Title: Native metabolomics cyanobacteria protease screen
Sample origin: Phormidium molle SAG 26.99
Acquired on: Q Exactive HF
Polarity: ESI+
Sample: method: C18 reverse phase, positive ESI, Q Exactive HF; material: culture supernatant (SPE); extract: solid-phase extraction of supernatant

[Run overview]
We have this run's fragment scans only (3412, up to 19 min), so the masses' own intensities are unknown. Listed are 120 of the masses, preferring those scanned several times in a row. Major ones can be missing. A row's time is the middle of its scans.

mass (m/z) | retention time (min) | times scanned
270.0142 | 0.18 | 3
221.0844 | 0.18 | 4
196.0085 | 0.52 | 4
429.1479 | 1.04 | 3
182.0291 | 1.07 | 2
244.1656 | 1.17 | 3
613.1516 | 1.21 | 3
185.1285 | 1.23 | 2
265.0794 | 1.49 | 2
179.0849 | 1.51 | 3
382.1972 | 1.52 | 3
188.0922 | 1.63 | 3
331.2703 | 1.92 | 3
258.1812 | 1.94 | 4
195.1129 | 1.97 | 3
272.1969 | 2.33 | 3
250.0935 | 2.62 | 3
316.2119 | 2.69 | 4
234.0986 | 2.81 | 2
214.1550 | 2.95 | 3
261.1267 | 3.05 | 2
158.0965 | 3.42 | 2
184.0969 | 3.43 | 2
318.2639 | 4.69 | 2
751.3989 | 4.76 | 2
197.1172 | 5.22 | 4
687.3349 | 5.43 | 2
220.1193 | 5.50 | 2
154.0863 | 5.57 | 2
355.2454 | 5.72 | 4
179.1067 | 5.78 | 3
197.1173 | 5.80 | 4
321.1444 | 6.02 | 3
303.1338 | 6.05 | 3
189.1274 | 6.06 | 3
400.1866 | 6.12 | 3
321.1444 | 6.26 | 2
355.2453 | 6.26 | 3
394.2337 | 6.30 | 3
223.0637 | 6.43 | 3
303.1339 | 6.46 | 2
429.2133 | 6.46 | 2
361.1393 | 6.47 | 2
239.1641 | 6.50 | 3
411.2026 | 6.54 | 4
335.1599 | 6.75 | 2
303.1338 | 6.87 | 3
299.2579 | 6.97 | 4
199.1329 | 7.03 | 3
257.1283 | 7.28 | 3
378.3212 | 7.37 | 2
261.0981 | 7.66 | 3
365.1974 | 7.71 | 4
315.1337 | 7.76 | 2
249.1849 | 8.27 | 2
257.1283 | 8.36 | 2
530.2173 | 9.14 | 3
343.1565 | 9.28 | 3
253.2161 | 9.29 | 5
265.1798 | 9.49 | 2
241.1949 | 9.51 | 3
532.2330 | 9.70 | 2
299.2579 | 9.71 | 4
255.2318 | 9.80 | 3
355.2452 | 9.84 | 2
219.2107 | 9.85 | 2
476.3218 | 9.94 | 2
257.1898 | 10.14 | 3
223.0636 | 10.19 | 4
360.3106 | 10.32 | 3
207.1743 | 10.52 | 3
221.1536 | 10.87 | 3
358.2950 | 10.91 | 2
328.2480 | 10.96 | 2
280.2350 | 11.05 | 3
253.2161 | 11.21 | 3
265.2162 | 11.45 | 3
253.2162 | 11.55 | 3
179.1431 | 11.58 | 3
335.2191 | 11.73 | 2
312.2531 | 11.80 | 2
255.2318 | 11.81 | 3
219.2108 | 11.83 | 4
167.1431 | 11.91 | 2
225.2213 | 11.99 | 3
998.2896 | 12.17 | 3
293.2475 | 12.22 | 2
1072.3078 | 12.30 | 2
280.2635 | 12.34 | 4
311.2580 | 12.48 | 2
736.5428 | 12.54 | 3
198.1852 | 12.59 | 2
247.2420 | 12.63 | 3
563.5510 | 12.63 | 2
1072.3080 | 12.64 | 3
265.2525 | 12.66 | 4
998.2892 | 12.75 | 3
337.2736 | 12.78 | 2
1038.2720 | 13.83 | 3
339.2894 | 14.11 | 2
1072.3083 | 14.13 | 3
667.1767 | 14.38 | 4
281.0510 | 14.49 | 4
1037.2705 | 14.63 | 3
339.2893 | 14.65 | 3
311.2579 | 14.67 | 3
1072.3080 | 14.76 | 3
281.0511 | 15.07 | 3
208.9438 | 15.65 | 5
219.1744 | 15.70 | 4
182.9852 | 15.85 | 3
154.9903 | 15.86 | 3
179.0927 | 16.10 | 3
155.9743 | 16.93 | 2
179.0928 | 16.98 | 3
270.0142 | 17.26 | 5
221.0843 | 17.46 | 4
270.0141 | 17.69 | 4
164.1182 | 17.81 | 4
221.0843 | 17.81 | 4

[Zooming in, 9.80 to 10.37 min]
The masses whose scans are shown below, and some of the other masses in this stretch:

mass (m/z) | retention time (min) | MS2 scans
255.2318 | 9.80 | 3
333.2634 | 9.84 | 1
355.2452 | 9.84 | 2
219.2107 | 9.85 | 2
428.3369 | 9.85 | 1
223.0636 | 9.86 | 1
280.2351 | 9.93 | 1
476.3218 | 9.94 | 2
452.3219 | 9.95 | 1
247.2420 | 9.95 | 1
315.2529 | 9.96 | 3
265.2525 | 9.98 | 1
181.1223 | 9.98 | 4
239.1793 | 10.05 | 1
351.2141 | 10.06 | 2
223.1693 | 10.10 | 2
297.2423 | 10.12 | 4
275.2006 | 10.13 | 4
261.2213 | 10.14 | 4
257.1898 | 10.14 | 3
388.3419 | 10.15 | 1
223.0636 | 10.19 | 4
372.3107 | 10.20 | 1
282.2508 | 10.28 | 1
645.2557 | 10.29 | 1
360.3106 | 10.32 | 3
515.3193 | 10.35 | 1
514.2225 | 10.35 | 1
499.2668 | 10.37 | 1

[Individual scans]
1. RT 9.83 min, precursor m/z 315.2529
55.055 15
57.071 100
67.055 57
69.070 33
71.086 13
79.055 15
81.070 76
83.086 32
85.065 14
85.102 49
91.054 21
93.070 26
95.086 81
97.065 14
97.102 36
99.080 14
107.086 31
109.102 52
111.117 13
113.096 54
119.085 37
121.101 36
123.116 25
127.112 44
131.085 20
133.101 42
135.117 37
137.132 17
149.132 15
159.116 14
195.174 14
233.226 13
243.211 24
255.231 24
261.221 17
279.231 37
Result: Tentatively the lipid FA 18:1;O2 (C18H34O4, [M+H]+). Confidence 0.57.
Assigned peaks: 55.055 C4H7+; 57.071 C4H9+; 67.055 C5H7+; 69.070 C5H9+; 71.086 C5H11+; 79.055 C6H7+; 81.070 C6H9+; 83.086 C6H11+; 85.065 C5H9O+; 85.102 C6H13+; 91.054 C7H7+; 93.070 C7H9+; 95.086 C7H11+; 97.065 C6H9O+; 97.102 C7H13+; 99.080 C6H11O+; 107.086 C8H11+; 109.102 C8H13+; 111.117 C8H15+; 113.096 C7H13O+; 119.085 C9H11+; 121.101 C9H13+; 123.116 C9H15+; 127.112 C8H15O+; 131.085 C10H11+; 133.101 C10H13+; 135.117 C10H15+; 137.132 C10H17+; 149.132 C11H17+; 159.116 C12H15+; 195.174 C13H23O+; 233.226 C17H29+; 243.211 C18H27+

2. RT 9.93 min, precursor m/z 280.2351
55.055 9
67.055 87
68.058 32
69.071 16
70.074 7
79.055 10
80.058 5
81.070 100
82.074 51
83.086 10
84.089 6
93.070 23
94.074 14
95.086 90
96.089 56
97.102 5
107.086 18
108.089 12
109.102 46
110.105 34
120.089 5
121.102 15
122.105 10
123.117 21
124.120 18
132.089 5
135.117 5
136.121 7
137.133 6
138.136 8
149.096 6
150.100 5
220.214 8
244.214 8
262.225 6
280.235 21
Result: The ion is C18H31O2+. What was isolated is the M+1 isotope of that ion. Confidence 0.98.

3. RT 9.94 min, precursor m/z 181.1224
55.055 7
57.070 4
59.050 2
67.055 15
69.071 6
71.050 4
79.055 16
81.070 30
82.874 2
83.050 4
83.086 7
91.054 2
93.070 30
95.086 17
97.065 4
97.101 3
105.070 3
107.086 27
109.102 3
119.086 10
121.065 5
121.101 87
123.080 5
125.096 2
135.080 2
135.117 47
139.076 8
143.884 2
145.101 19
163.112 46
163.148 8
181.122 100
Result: [M+H]+ of C11H16O2, probably Dihydroactinidiolide, CC1(C)CCCC2(C)OC(=O)C=C12. Confidence 0.81.
Structure candidates for C11H16O2 [M+H]+, most likely first: Dihydroactinidiolide, CC1(C)CCCC2(C)OC(=O)C=C12: 0.81; something else: 0.19
Assigned peaks: 55.055 C4H7+; 57.070 C4H9+; 67.055 C5H7+; 69.071 C5H9+; 71.050 C4H7O+; 79.055 C6H7+; 81.070 C6H9+; 83.050 C5H7O+; 83.086 C6H11+; 93.070 C7H9+; 95.086 C7H11+; 97.065 C6H9O+; 97.101 C7H13+; 107.086 C8H11+; 119.086 C9H11+; 121.065 C8H9O+; 121.101 C9H13+; 123.080 C8H11O+; 135.117 C10H15+; 139.076 C8H11O2+; 145.101 C11H13+; 163.112 C11H15O+; 181.122 C11H17O2+ precursor

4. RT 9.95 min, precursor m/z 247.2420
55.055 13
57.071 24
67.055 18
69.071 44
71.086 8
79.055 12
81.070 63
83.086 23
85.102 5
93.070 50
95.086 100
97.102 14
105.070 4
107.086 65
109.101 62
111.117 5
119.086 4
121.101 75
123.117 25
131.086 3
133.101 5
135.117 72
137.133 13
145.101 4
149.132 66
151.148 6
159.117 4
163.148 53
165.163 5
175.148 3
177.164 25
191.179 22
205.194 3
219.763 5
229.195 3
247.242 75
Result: The ion is C18H31+. Confidence 1.00.
Assigned peaks: 55.055 C4H7+; 57.071 C4H9+; 67.055 C5H7+; 69.071 C5H9+; 71.086 C5H11+; 79.055 C6H7+; 81.070 C6H9+; 83.086 C6H11+; 85.102 C6H13+; 93.070 C7H9+; 95.086 C7H11+; 97.102 C7H13+; 107.086 C8H11+; 109.101 C8H13+; 111.117 C8H15+; 121.101 C9H13+; 123.117 C9H15+; 133.101 C10H13+; 135.117 C10H15+; 137.133 C10H17+; 149.132 C11H17+; 151.148 C11H19+; 163.148 C12H19+; 165.163 C12H21+; 177.164 C13H21+; 191.179 C14H23+; 247.242 C18H31+ precursor

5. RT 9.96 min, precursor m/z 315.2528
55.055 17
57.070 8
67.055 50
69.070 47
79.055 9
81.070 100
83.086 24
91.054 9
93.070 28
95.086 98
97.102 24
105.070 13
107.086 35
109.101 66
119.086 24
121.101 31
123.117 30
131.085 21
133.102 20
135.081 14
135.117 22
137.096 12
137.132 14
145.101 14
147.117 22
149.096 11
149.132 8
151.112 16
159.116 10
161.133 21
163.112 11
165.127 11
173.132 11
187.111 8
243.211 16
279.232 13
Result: Tentatively the lipid FA 18:1;O2 (C18H34O4, [M+H]+). Confidence 0.55.
Assigned peaks: 55.055 C4H7+; 57.070 C4H9+; 67.055 C5H7+; 69.070 C5H9+; 79.055 C6H7+; 81.070 C6H9+; 83.086 C6H11+; 91.054 C7H7+; 93.070 C7H9+; 95.086 C7H11+; 97.102 C7H13+; 105.070 C8H9+; 107.086 C8H11+; 109.101 C8H13+; 119.086 C9H11+; 121.101 C9H13+; 123.117 C9H15+; 131.085 C10H11+; 133.102 C10H13+; 135.081 C9H11O+; 135.117 C10H15+; 137.096 C9H13O+; 137.132 C10H17+; 147.117 C11H15+; 149.096 C10H13O+; 149.132 C11H17+; 151.112 C10H15O+; 159.116 C12H15+; 161.133 C12H17+; 163.112 C11H15O+; 165.127 C11H17O+; 173.132 C13H17+; 243.211 C18H27+; 279.232 C18H31O2+

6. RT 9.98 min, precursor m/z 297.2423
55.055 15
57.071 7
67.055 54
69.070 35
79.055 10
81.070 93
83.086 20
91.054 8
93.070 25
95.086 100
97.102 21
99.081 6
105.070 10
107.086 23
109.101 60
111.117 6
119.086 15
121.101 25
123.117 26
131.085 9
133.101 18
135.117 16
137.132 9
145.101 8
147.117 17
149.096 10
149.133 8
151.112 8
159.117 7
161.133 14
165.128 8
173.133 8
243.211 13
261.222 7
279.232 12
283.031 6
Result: Tentatively the lipid FA 18:1;O2 (C18H34O4, [M+H-H2O]+). Confidence 0.55.
Assigned peaks: 55.055 C4H7+; 57.071 C4H9+; 67.055 C5H7+; 69.070 C5H9+; 79.055 C6H7+; 81.070 C6H9+; 83.086 C6H11+; 91.054 C7H7+; 93.070 C7H9+; 95.086 C7H11+; 97.102 C7H13+; 99.081 C6H11O+; 105.070 C8H9+; 107.086 C8H11+; 109.101 C8H13+; 111.117 C8H15+; 119.086 C9H11+; 121.101 C9H13+; 123.117 C9H15+; 131.085 C10H11+; 133.101 C10H13+; 135.117 C10H15+; 137.132 C10H17+; 145.101 C11H13+; 147.117 C11H15+; 149.096 C10H13O+; 149.133 C11H17+; 151.112 C10H15O+; 159.117 C12H15+; 161.133 C12H17+; 165.128 C11H17O+; 243.211 C18H27+; 261.222 C18H29O+; 279.232 C18H31O2+

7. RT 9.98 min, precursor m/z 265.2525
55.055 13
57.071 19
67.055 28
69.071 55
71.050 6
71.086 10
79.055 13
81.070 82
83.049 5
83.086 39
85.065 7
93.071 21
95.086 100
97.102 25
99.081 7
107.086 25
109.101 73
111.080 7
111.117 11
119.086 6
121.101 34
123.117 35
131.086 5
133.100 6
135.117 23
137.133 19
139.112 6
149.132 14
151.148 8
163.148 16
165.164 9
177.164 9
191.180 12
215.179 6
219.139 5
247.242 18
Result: Likely formula C18H34O2 ([M+H-H2O]+, ion C18H33O+). Confidence 0.92. Class: Fatty Acyls.
Assigned peaks: 55.055 C4H7+; 57.071 C4H9+; 67.055 C5H7+; 69.071 C5H9+; 71.050 C4H7O+; 71.086 C5H11+; 79.055 C6H7+; 81.070 C6H9+; 83.049 C5H7O+; 83.086 C6H11+; 85.065 C5H9O+; 93.071 C7H9+; 95.086 C7H11+; 97.102 C7H13+; 99.081 C6H11O+; 107.086 C8H11+; 109.101 C8H13+; 111.080 C7H11O+; 111.117 C8H15+; 119.086 C9H11+; 121.101 C9H13+; 123.117 C9H15+; 135.117 C10H15+; 137.133 C10H17+; 139.112 C9H15O+; 149.132 C11H17+; 151.148 C11H19+; 163.148 C12H19+; 165.164 C12H21+; 177.164 C13H21+; 191.180 C14H23+; 247.242 C18H31+

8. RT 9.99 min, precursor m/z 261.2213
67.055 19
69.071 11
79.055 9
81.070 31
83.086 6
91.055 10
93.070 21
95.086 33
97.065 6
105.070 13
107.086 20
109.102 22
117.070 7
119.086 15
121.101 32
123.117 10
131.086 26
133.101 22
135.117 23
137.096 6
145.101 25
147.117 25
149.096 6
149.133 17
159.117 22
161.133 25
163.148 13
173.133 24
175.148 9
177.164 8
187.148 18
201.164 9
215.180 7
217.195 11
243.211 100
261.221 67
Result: Tentatively the lipid FA 18:3 (C18H30O2, [M+H-H2O]+). Confidence 0.54.
Assigned peaks: 67.055 C5H7+; 69.071 C5H9+; 79.055 C6H7+; 81.070 C6H9+; 83.086 C6H11+; 91.055 C7H7+; 93.070 C7H9+; 95.086 C7H11+; 97.065 C6H9O+; 105.070 C8H9+; 107.086 C8H11+; 109.102 C8H13+; 117.070 C9H9+; 119.086 C9H11+; 121.101 C9H13+; 123.117 C9H15+; 131.086 C10H11+; 133.101 C10H13+; 135.117 C10H15+; 137.096 C9H13O+; 145.101 C11H13+; 147.117 C11H15+; 149.096 C10H13O+; 149.133 C11H17+; 159.117 C12H15+; 161.133 C12H17+; 163.148 C12H19+; 173.133 C13H17+; 175.148 C13H19+; 177.164 C13H21+; 187.148 C14H19+; 201.164 C15H21+; 215.180 C16H23+; 217.195 C16H25+; 243.211 C18H27+; 261.221 C18H29O+ precursor

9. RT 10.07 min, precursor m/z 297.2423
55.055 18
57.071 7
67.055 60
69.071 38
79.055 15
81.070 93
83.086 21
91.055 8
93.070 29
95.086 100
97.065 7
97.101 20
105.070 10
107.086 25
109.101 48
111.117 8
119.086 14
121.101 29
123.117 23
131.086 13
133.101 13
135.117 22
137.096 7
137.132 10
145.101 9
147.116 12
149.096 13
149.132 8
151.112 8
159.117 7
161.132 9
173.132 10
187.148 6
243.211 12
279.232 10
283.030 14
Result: Tentatively the lipid FA 18:1;O2 (C18H34O4, [M+H-H2O]+). Confidence 0.55.
Assigned peaks: 55.055 C4H7+; 57.071 C4H9+; 67.055 C5H7+; 69.071 C5H9+; 79.055 C6H7+; 81.070 C6H9+; 83.086 C6H11+; 91.055 C7H7+; 93.070 C7H9+; 95.086 C7H11+; 97.065 C6H9O+; 97.101 C7H13+; 105.070 C8H9+; 107.086 C8H11+; 109.101 C8H13+; 111.117 C8H15+; 119.086 C9H11+; 121.101 C9H13+; 123.117 C9H15+; 131.086 C10H11+; 133.101 C10H13+; 135.117 C10H15+; 137.096 C9H13O+; 137.132 C10H17+; 145.101 C11H13+; 147.116 C11H15+; 149.096 C10H13O+; 149.132 C11H17+; 151.112 C10H15O+; 159.117 C12H15+; 161.132 C12H17+; 243.211 C18H27+; 279.232 C18H31O2+

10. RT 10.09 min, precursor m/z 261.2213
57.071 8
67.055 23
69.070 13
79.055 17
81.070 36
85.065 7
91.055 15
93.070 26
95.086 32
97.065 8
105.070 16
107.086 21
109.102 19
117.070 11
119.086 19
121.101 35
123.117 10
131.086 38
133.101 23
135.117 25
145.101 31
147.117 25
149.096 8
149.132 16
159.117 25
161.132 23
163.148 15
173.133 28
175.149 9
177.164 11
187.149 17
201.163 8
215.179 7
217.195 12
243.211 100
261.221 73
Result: Tentatively the lipid FA 18:3 (C18H30O2, [M+H-H2O]+). Confidence 0.54.
Assigned peaks: 57.071 C4H9+; 67.055 C5H7+; 69.070 C5H9+; 79.055 C6H7+; 81.070 C6H9+; 85.065 C5H9O+; 91.055 C7H7+; 93.070 C7H9+; 95.086 C7H11+; 97.065 C6H9O+; 105.070 C8H9+; 107.086 C8H11+; 109.102 C8H13+; 117.070 C9H9+; 119.086 C9H11+; 121.101 C9H13+; 123.117 C9H15+; 131.086 C10H11+; 133.101 C10H13+; 135.117 C10H15+; 145.101 C11H13+; 147.117 C11H15+; 149.096 C10H13O+; 149.132 C11H17+; 159.117 C12H15+; 161.132 C12H17+; 163.148 C12H19+; 173.133 C13H17+; 175.149 C13H19+; 177.164 C13H21+; 187.149 C14H19+; 215.179 C16H23+; 243.211 C18H27+; 261.221 C18H29O+ precursor

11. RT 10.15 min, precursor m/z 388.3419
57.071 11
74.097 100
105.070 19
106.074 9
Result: Best ion formula, uncertain: C22H46NO4+. Confidence 0.63.
Assigned peaks: 57.071 C4H9+; 74.097 C4H12N+; 105.070 C8H9+

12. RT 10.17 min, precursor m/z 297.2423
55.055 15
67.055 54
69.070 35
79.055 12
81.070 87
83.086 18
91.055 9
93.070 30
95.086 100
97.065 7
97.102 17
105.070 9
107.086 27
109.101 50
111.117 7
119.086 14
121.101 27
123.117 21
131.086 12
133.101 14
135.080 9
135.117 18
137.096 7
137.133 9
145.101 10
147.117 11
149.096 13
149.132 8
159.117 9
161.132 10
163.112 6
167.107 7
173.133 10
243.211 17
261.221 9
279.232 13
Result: Tentatively the lipid FA 18:1;O2 (C18H34O4, [M+H-H2O]+). Confidence 0.54.
Assigned peaks: 55.055 C4H7+; 67.055 C5H7+; 69.070 C5H9+; 79.055 C6H7+; 81.070 C6H9+; 83.086 C6H11+; 91.055 C7H7+; 93.070 C7H9+; 95.086 C7H11+; 97.065 C6H9O+; 97.102 C7H13+; 105.070 C8H9+; 107.086 C8H11+; 109.101 C8H13+; 111.117 C8H15+; 119.086 C9H11+; 121.101 C9H13+; 123.117 C9H15+; 131.086 C10H11+; 133.101 C10H13+; 135.080 C9H11O+; 135.117 C10H15+; 137.096 C9H13O+; 137.133 C10H17+; 145.101 C11H13+; 147.117 C11H15+; 149.096 C10H13O+; 149.132 C11H17+; 159.117 C12H15+; 161.132 C12H17+; 163.112 C11H15O+; 167.107 C10H15O2+; 243.211 C18H27+; 261.221 C18H29O+; 279.232 C18H31O2+

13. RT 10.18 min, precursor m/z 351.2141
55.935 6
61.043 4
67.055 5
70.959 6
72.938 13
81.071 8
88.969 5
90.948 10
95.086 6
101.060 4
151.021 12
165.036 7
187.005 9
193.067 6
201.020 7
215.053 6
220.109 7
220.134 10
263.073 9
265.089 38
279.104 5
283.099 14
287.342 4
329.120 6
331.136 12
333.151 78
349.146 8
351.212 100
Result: Low-mass fragments fit 101.060 C5H9O2+, 95.086 C7H11+, 67.055 C5H7+.

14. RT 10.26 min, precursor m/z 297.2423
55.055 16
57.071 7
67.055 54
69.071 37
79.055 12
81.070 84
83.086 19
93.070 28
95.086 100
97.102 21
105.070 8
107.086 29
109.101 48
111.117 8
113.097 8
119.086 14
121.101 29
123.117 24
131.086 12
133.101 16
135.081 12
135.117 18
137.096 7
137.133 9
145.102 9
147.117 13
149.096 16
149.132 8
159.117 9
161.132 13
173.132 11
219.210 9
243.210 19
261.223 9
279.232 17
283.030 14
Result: Tentatively the lipid FA 18:1;O2 (C18H34O4, [M+H-H2O]+). Confidence 0.54.
Assigned peaks: 55.055 C4H7+; 57.071 C4H9+; 67.055 C5H7+; 69.071 C5H9+; 79.055 C6H7+; 81.070 C6H9+; 83.086 C6H11+; 93.070 C7H9+; 95.086 C7H11+; 97.102 C7H13+; 105.070 C8H9+; 107.086 C8H11+; 109.101 C8H13+; 111.117 C8H15+; 113.097 C7H13O+; 119.086 C9H11+; 121.101 C9H13+; 123.117 C9H15+; 131.086 C10H11+; 133.101 C10H13+; 135.081 C9H11O+; 135.117 C10H15+; 137.096 C9H13O+; 137.133 C10H17+; 145.102 C11H13+; 147.117 C11H15+; 149.096 C10H13O+; 149.132 C11H17+; 159.117 C12H15+; 161.132 C12H17+; 243.210 C18H27+; 261.223 C18H29O+; 279.232 C18H31O2+

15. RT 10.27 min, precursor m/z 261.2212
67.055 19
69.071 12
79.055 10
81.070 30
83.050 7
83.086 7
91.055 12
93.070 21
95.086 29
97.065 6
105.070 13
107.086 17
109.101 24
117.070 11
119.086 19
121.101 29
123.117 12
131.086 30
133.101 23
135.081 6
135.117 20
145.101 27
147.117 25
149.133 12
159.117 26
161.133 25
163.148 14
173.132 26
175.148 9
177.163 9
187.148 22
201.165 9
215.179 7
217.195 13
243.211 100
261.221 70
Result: Tentatively the lipid FA 18:3 (C18H30O2, [M+H-H2O]+). Confidence 0.54.
Assigned peaks: 67.055 C5H7+; 69.071 C5H9+; 79.055 C6H7+; 81.070 C6H9+; 83.050 C5H7O+; 83.086 C6H11+; 91.055 C7H7+; 93.070 C7H9+; 95.086 C7H11+; 97.065 C6H9O+; 105.070 C8H9+; 107.086 C8H11+; 109.101 C8H13+; 117.070 C9H9+; 119.086 C9H11+; 121.101 C9H13+; 123.117 C9H15+; 131.086 C10H11+; 133.101 C10H13+; 135.081 C9H11O+; 135.117 C10H15+; 145.101 C11H13+; 147.117 C11H15+; 149.133 C11H17+; 159.117 C12H15+; 161.133 C12H17+; 163.148 C12H19+; 173.132 C13H17+; 175.148 C13H19+; 187.148 C14H19+; 201.165 C15H21+; 215.179 C16H23+; 217.195 C16H25+; 243.211 C18H27+; 261.221 C18H29O+ precursor

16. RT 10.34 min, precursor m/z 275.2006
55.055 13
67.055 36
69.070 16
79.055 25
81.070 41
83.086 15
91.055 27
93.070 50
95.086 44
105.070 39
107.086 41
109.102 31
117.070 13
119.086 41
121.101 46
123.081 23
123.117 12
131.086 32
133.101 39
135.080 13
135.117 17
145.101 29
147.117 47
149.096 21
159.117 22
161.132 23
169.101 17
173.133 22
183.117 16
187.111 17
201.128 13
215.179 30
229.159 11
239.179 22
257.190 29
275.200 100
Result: The ion is C18H27O2+. Confidence 1.00. Class: Fatty Acyls.
Assigned peaks: 55.055 C4H7+; 67.055 C5H7+; 69.070 C5H9+; 79.055 C6H7+; 81.070 C6H9+; 83.086 C6H11+; 91.055 C7H7+; 93.070 C7H9+; 95.086 C7H11+; 105.070 C8H9+; 107.086 C8H11+; 109.102 C8H13+; 117.070 C9H9+; 119.086 C9H11+; 121.101 C9H13+; 123.081 C8H11O+; 123.117 C9H15+; 131.086 C10H11+; 133.101 C10H13+; 135.080 C9H11O+; 135.117 C10H15+; 145.101 C11H13+; 147.117 C11H15+; 149.096 C10H13O+; 159.117 C12H15+; 161.132 C12H17+; 173.133 C13H17+; 187.111 C13H15O+; 201.128 C14H17O+; 215.179 C16H23+; 229.159 C16H21O+; 239.179 C18H23+; 257.190 C18H25O+; 275.200 C18H27O2+ precursor

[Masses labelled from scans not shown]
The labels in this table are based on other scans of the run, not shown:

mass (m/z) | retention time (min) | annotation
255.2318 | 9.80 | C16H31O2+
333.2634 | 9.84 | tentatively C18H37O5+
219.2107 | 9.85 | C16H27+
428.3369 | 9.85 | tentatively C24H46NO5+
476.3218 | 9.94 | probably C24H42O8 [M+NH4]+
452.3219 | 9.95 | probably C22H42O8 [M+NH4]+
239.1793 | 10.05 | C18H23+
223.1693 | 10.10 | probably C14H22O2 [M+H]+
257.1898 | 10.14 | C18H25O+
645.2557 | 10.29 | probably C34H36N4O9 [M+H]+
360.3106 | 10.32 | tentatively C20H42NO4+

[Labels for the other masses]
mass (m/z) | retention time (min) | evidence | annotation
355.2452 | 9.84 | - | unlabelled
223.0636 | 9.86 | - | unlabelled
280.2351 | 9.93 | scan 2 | perhaps an isotope peak of C18H31O2+
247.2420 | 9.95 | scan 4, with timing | probably [M+H-2H2O]+ of the molecule that gives 265.2525 (C18H34O2)
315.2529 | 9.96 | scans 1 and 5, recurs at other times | tentatively FA 18:1;O2, C18H34O4 [M+H]+ (perhaps background, or a peak's tail)
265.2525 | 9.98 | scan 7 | probably C18H34O2 [M+H-H2O]+
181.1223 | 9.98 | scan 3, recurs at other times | likely Dihydroactinidiolide, C11H16O2 [M+H]+ (perhaps background, or a peak's tail)
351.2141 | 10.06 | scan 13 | unlabelled
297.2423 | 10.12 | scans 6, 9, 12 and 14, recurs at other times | tentatively FA 18:1;O2, C18H34O4 [M+H-H2O]+ (perhaps background, or a peak's tail)
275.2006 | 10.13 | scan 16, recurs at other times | C18H27O2+ (perhaps background, or a peak's tail)
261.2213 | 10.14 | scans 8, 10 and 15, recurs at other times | tentatively FA 18:3, C18H30O2 [M+H-H2O]+ (perhaps background, or a peak's tail)
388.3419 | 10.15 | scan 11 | tentatively C22H46NO4+
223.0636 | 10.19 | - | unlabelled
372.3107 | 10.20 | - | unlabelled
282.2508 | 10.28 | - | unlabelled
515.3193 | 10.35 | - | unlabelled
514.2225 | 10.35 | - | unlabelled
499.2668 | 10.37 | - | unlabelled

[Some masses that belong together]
- At 9.98 min, 2 masses probably come from one molecule, C18H34O2: 265.2525 [M+H-H2O]+ and 247.2420 [M+H-2H2O]+.